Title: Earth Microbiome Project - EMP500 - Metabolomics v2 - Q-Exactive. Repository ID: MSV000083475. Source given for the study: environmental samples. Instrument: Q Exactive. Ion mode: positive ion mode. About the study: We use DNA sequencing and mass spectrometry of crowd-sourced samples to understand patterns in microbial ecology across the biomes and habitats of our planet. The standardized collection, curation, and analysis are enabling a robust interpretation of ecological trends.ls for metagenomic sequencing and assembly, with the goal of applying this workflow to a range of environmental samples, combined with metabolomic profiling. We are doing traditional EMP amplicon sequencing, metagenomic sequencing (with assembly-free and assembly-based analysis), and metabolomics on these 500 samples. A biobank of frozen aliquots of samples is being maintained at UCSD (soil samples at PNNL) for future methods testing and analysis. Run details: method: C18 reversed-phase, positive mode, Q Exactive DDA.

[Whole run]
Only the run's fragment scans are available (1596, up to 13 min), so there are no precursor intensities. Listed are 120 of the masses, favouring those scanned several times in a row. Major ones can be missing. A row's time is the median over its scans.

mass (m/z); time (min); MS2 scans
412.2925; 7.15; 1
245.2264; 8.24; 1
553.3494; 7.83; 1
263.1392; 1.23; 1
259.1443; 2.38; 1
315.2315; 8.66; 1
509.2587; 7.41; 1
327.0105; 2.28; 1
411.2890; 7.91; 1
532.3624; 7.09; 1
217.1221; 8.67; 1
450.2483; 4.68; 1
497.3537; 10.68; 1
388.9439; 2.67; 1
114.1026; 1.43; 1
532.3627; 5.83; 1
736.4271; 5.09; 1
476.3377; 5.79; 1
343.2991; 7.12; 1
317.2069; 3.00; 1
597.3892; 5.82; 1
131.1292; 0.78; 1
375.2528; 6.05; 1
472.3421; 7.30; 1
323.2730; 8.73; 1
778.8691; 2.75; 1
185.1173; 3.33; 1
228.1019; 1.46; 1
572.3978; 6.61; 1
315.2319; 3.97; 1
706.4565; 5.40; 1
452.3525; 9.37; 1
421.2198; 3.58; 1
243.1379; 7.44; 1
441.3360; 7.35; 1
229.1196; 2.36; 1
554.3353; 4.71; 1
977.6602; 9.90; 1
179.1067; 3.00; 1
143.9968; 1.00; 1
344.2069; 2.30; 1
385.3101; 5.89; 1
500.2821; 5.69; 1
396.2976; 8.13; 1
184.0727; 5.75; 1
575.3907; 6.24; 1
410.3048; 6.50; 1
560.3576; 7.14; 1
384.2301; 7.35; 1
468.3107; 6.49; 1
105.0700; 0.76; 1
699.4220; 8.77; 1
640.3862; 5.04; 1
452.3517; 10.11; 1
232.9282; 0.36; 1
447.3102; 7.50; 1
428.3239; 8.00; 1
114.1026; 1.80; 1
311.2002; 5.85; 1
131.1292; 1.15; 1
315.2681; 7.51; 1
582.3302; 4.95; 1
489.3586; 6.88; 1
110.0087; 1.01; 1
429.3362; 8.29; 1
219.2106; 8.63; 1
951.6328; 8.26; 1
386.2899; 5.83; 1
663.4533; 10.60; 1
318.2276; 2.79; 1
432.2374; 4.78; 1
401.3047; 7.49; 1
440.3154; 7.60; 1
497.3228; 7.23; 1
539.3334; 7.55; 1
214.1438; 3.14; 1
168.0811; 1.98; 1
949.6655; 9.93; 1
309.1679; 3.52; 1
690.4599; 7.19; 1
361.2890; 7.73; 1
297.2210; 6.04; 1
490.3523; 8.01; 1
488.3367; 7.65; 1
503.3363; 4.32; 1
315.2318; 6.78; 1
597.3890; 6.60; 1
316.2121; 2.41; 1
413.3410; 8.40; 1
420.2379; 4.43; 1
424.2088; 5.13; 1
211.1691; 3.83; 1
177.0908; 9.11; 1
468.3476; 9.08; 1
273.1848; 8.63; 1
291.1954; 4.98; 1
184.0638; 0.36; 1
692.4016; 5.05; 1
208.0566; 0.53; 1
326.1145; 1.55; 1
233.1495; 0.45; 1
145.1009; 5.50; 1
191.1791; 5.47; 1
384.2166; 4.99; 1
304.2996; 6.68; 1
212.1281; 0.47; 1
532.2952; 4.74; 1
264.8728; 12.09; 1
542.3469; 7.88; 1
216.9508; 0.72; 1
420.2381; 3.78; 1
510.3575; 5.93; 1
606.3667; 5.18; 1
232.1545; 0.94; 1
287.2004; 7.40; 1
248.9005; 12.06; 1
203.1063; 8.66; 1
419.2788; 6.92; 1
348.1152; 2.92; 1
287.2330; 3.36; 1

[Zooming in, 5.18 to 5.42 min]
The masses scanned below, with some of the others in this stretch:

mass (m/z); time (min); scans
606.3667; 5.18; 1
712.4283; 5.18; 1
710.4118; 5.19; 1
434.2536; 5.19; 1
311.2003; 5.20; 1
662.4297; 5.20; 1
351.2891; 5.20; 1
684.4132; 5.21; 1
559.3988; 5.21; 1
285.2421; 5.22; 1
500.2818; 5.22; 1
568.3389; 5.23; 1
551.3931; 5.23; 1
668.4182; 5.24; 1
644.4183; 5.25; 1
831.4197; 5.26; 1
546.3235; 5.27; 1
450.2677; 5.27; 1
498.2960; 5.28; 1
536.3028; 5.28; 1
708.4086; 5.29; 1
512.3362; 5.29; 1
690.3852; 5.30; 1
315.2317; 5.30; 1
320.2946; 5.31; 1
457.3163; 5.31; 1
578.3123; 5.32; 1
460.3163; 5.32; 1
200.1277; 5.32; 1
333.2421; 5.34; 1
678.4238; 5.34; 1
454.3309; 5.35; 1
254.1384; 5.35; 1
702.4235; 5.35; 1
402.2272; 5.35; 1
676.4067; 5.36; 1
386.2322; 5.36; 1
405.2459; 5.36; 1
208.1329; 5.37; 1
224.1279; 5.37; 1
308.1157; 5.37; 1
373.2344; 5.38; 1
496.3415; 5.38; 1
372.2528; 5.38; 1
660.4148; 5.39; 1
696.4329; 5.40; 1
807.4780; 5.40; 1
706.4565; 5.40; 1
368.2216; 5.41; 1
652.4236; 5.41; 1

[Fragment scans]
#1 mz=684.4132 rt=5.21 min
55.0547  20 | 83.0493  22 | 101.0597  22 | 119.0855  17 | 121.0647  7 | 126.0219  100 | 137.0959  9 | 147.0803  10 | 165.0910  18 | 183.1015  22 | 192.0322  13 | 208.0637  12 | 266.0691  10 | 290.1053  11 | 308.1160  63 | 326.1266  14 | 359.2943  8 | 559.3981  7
Best ion formula, uncertain: C34H63NNaO9S+. This ion alone may not settle the call.

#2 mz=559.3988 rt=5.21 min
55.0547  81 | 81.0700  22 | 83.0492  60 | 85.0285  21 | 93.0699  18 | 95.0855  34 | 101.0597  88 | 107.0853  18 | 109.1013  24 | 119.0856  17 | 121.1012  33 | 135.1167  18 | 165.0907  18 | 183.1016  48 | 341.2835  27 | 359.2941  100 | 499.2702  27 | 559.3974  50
Composition C34H55O6+; not identified further.

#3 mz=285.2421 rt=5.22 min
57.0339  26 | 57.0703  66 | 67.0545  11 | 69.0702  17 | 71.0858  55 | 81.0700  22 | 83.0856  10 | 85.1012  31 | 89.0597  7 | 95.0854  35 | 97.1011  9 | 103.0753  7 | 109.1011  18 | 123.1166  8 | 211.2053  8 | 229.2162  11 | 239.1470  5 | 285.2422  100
[M+H-H2O]+ of MG 14:0, C17H34O4; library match, given at the level the spectrum supports. (monoacylglycerol)

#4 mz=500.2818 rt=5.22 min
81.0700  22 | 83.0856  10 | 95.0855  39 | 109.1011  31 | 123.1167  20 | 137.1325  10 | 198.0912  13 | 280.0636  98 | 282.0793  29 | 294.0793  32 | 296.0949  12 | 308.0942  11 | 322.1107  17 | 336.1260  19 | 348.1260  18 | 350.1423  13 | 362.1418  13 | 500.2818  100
Fragments with one fitting formula: 137.1325 C10H17+, 109.1011 C8H13+, 95.0855 C7H11+, 83.0856 C6H11+, 81.0700 C6H9+. Tentative formulas, best first: C29H42NO4S+, score 0.14. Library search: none.

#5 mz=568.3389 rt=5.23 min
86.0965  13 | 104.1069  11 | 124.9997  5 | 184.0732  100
Fragments are those of a lysophosphatidylcholine. Mass fits LPC 22:6, C30H50NO7P, as [M+H]+.

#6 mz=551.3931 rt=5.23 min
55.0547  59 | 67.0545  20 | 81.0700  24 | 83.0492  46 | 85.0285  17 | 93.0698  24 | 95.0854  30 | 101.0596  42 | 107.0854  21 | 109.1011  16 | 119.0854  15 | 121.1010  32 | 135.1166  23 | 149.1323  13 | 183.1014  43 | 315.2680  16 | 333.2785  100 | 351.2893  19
Best ion formula, uncertain: C30H56NaO7+. The call may need more than this one scan.

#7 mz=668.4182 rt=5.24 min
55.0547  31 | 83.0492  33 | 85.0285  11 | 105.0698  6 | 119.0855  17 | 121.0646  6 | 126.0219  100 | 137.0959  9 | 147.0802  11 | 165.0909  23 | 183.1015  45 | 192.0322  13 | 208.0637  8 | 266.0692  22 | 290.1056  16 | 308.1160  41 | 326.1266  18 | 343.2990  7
Fragments with one fitting formula: 137.0959 C9H13O+, 119.0855 C9H11+, 85.0285 C4H5O2+, 83.0492 C5H7O+, 55.0547 C4H7+. Tentative formulas, best first: C36H62NO8S+, score 0.71. If right, neutral C36H61NO8S, [M+H]+. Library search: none.

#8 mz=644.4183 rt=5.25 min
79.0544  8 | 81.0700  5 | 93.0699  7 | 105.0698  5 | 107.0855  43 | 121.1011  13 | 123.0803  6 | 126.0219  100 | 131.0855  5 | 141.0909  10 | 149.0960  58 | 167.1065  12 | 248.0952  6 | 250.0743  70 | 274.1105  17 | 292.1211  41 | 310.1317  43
Best ion formula, uncertain: C34H62NO8S+. This ion alone may not settle the call.

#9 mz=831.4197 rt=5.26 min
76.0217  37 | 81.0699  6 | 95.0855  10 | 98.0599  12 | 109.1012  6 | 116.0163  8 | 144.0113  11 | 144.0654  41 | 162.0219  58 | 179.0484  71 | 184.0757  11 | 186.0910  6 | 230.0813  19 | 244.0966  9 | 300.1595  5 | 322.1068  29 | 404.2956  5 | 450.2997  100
Fragments with one fitting formula: 144.0654 C6H10NO3+, 109.1012 C8H13+, 98.0599 C5H8NO+, 95.0855 C7H11+, 81.0699 C6H9+. Formula: undetermined. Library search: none.

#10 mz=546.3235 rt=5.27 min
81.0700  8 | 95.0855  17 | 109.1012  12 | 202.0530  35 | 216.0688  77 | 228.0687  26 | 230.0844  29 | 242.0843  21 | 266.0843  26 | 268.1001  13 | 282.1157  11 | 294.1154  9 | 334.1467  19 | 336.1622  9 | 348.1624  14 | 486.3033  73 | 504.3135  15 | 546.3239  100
Precursor loses C2H2O to 504.3135, C2H4O2 to 486.3033. Fragments with one fitting formula: 109.1012 C8H13+, 95.0855 C7H11+, 81.0700 C6H9+. Tentative formulas, best first: C31H48NO5S+, score 0.17. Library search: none.

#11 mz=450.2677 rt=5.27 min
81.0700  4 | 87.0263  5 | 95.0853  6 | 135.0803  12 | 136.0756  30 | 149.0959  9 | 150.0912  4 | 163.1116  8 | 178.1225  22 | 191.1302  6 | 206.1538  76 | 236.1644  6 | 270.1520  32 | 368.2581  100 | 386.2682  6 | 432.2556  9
C25H40NO4S+; most likely C25H39NO4S as [M+H]+. No structure assigned.

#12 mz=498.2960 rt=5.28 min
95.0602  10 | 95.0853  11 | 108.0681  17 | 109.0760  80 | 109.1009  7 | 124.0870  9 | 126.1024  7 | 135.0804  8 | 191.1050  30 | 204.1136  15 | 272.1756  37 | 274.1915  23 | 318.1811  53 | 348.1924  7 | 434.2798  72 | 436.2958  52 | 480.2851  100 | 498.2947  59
Precursor loses H2O to 480.2851, CH2O2 + H2O to 434.2798. C28H40N3O5+; most likely C28H39N3O5 as [M+H]+. No structure assigned.

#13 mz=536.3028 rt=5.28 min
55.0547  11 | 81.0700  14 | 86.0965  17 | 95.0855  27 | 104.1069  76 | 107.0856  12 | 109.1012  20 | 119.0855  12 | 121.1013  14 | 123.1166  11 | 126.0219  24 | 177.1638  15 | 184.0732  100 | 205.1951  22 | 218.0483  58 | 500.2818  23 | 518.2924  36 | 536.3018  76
Precursor loses H2O to 518.2924, 2 H2O to 500.2818. Fragments with one fitting formula: 109.1012 C8H13+, 104.1069 C5H14NO+, 95.0855 C7H11+, 86.0965 C5H12N+, 81.0700 C6H9+. Possible markers: 104.1069 (choline). Tentative formulas, best first: C29H46NO6S+, score 0.82. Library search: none.

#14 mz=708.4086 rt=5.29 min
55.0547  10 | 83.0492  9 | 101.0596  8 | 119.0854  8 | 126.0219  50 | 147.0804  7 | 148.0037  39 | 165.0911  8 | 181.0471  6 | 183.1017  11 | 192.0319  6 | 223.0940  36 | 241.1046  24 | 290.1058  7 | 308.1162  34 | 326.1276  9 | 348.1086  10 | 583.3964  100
Fragments with one fitting formula: 165.0911 C10H13O2+, 119.0854 C9H11+, 101.0596 C5H9O2+, 83.0492 C5H7O+, 55.0547 C4H7+. Formula: undetermined. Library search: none.

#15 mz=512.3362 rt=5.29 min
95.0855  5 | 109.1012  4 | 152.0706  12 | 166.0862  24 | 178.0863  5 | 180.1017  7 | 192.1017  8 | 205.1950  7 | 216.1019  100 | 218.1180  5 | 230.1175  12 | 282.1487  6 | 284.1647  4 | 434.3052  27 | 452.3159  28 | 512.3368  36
Composition C31H46NO5+; not identified further.

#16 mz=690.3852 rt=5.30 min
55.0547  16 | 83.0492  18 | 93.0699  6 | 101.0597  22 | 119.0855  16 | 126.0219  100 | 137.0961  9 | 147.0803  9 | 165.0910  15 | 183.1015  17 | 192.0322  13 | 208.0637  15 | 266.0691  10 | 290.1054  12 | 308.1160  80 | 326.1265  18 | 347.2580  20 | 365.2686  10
Fragments with one fitting formula: 137.0961 C9H13O+, 119.0855 C9H11+, 101.0597 C5H9O2+, 83.0492 C5H7O+, 55.0547 C4H7+. Formula: undetermined. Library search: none.

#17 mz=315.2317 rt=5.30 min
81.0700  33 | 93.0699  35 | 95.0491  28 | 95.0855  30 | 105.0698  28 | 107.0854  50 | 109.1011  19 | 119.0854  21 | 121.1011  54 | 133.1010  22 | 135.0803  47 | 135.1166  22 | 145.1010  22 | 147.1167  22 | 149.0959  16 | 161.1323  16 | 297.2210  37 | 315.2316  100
Composition C21H31O2+; not identified further.

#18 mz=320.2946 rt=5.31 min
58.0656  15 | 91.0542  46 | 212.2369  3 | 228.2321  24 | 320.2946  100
C21H38NO+; most likely C21H38NO as [M]+. No structure assigned.
Possible structures for C21H38NO [M]+ (probability): benzyl-(12-hydroxydodecyl)-dimethylazanium, C[N+](C)(CCCCCCCCCCCCO)Cc1ccccc1: 48% | benzyl-(2-hydroxydodecyl)-dimethylazanium, CCCCCCCCCCC(O)C[N+](C)(C)Cc1ccccc1: 12% | benzyl-(11-hydroxydodecyl)-dimethylazanium, CC(O)CCCCCCCCCC[N+](C)(C)Cc1ccccc1: 10% | none of these: 30%

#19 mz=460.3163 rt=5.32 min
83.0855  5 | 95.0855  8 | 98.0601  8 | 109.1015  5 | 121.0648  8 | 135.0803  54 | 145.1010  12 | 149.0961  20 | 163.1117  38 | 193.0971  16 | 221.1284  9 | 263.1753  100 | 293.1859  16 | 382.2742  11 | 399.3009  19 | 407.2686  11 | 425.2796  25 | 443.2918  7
Best ion formula, uncertain: C26H42N3O4+.

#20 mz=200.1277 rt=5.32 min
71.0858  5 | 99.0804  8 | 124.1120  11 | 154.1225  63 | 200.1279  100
C10H18NO3+; most likely C10H17NO3 as [M+H]+. No structure assigned. Likely class: Carboxylic acids and derivatives.

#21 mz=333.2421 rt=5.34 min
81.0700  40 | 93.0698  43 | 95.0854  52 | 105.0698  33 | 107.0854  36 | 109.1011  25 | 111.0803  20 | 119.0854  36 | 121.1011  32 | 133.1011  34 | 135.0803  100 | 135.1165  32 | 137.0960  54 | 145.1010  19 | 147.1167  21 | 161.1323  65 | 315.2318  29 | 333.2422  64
Level 3: related to the [M+H]+ ion of 5-(1,2,4a,5-tetramethyl-7-oxo-3,4,8,8a-tetrahydro-2H-naphthalen-1-yl)-3-methylpentanoic acid, CC1=CC(=O)CC2C1(C)CCC(C)C2(C)CCC(C)CC(=O)O, with +C (+12.0000 Da). (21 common, 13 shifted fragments) So [M+H]+ of C21H32O3. Treat the relationship as a lead only.

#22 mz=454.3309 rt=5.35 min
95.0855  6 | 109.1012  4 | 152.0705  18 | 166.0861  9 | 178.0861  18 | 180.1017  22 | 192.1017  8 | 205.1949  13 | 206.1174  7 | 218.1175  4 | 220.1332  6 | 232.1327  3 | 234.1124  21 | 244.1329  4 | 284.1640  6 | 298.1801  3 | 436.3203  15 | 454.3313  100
Composition C29H44NO3+; not identified further.

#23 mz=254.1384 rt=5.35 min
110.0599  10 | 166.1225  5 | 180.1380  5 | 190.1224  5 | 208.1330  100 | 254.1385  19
Composition C13H20NO4+; not identified further.

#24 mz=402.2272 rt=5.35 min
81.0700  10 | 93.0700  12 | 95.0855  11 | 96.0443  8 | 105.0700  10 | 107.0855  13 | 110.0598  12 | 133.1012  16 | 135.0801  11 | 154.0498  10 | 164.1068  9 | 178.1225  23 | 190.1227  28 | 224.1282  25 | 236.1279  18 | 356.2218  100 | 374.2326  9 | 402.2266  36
C23H32NO5+; most likely C23H31NO5 as [M+H]+. No structure assigned. Likely class: Prenol lipids.

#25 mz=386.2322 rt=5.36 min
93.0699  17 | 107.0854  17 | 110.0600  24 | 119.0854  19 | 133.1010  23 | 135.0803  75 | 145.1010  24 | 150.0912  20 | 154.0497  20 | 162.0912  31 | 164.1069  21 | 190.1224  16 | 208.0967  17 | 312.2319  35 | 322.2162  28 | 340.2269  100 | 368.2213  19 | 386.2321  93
Composition C23H32NO4+; not identified further. Likely class: Prenol lipids.

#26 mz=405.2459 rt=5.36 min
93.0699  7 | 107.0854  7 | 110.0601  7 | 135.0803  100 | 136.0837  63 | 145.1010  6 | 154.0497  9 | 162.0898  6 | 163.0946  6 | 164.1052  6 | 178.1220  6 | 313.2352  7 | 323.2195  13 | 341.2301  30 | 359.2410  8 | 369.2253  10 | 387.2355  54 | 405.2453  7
Precursor loses H2O to 387.2355, CH2O2 + H2O to 341.2301. Fragments with one fitting formula: 154.0497 C7H8NO3+, 135.0803 C9H11O+, 110.0601 C6H8NO+, 107.0854 C8H11+, 93.0699 C7H9+. Formula: undetermined. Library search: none.

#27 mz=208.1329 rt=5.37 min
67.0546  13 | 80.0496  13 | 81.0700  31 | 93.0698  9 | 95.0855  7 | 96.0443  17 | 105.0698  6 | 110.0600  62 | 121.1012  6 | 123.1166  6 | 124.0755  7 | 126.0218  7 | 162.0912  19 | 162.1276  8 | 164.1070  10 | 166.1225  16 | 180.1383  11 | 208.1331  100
Composition C12H18NO2+; not identified further.

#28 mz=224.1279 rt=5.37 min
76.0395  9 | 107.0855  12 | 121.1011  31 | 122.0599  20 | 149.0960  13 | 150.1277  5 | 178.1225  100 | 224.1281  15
Composition C12H18NO3+; not identified further. Likely class: Carboxylic acids and derivatives.

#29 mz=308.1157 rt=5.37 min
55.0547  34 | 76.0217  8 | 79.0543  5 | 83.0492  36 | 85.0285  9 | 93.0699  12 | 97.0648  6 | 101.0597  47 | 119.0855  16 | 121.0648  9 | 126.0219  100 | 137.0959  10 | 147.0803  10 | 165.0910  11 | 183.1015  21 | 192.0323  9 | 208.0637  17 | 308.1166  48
Best ion formula, uncertain: C12H22NO6S+.

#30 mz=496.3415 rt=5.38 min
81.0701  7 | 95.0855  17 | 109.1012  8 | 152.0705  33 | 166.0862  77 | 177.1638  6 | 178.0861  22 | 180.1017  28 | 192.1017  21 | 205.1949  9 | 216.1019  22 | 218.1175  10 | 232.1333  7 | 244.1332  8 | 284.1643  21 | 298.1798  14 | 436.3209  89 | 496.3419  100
Composition C31H46NO4+; not identified further.

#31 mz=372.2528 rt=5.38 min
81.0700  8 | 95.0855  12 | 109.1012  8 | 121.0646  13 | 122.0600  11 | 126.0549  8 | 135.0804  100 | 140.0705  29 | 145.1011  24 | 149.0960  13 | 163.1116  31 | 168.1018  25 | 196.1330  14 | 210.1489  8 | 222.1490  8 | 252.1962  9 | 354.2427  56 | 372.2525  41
Composition C23H34NO3+; not identified further.

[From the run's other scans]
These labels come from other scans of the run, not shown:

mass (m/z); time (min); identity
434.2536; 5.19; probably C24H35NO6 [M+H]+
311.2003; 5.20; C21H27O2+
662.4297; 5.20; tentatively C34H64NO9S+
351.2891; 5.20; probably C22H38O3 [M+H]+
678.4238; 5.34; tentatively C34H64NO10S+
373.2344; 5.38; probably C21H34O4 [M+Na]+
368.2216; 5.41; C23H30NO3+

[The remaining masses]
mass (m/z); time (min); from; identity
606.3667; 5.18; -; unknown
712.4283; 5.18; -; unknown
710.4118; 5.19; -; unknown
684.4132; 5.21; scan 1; tentatively C34H63NNaO9S+
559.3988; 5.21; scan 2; C34H55O6+
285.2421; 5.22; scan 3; putatively MG 14:0, C17H34O4 [M+H-H2O]+
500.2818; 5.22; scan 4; unknown
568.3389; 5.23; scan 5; LPC 22:6, C30H50NO7P [M+H]+
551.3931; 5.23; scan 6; tentatively C30H56NaO7+
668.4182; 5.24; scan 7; unknown
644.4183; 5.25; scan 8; tentatively C34H62NO8S+
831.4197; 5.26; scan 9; unknown
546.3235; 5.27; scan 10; unknown
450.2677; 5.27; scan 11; probably C25H39NO4S [M+H]+
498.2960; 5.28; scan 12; probably C28H39N3O5 [M+H]+
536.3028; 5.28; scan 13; unknown
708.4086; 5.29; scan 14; unknown
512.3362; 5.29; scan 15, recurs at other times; C31H46NO5+ (perhaps background, or a peak's tail)
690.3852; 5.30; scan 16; unknown
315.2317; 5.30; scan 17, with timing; probably [M+H-H2O]+ of the molecule that gives 333.2421 (C21H32O3)
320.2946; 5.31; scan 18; probably C21H38NO [M]+
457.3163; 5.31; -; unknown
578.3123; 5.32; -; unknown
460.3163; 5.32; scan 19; tentatively C26H42N3O4+
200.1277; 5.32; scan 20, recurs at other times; probably C10H17NO3 [M+H]+ (perhaps background, or a peak's tail)
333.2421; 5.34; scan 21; probably C21H32O3 [M+H]+
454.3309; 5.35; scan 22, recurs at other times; C29H44NO3+ (perhaps background, or a peak's tail)
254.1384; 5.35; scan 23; C13H20NO4+
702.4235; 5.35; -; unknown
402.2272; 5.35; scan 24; probably C23H31NO5 [M+H]+
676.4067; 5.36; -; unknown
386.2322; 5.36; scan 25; C23H32NO4+
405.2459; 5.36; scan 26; unknown
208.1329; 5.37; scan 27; C12H18NO2+
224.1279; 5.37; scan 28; C12H18NO3+
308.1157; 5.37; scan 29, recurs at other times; tentatively C12H22NO6S+ (perhaps background, or a peak's tail)
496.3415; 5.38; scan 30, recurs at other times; C31H46NO4+ (perhaps background, or a peak's tail)
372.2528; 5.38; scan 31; C23H34NO3+
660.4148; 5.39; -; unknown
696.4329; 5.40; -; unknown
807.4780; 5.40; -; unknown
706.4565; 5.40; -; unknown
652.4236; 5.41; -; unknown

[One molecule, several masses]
- At 5.34 min, 2 masses probably come from one molecule, C21H32O3: 333.2421 [M+H]+ and 315.2317 [M+H-H2O]+.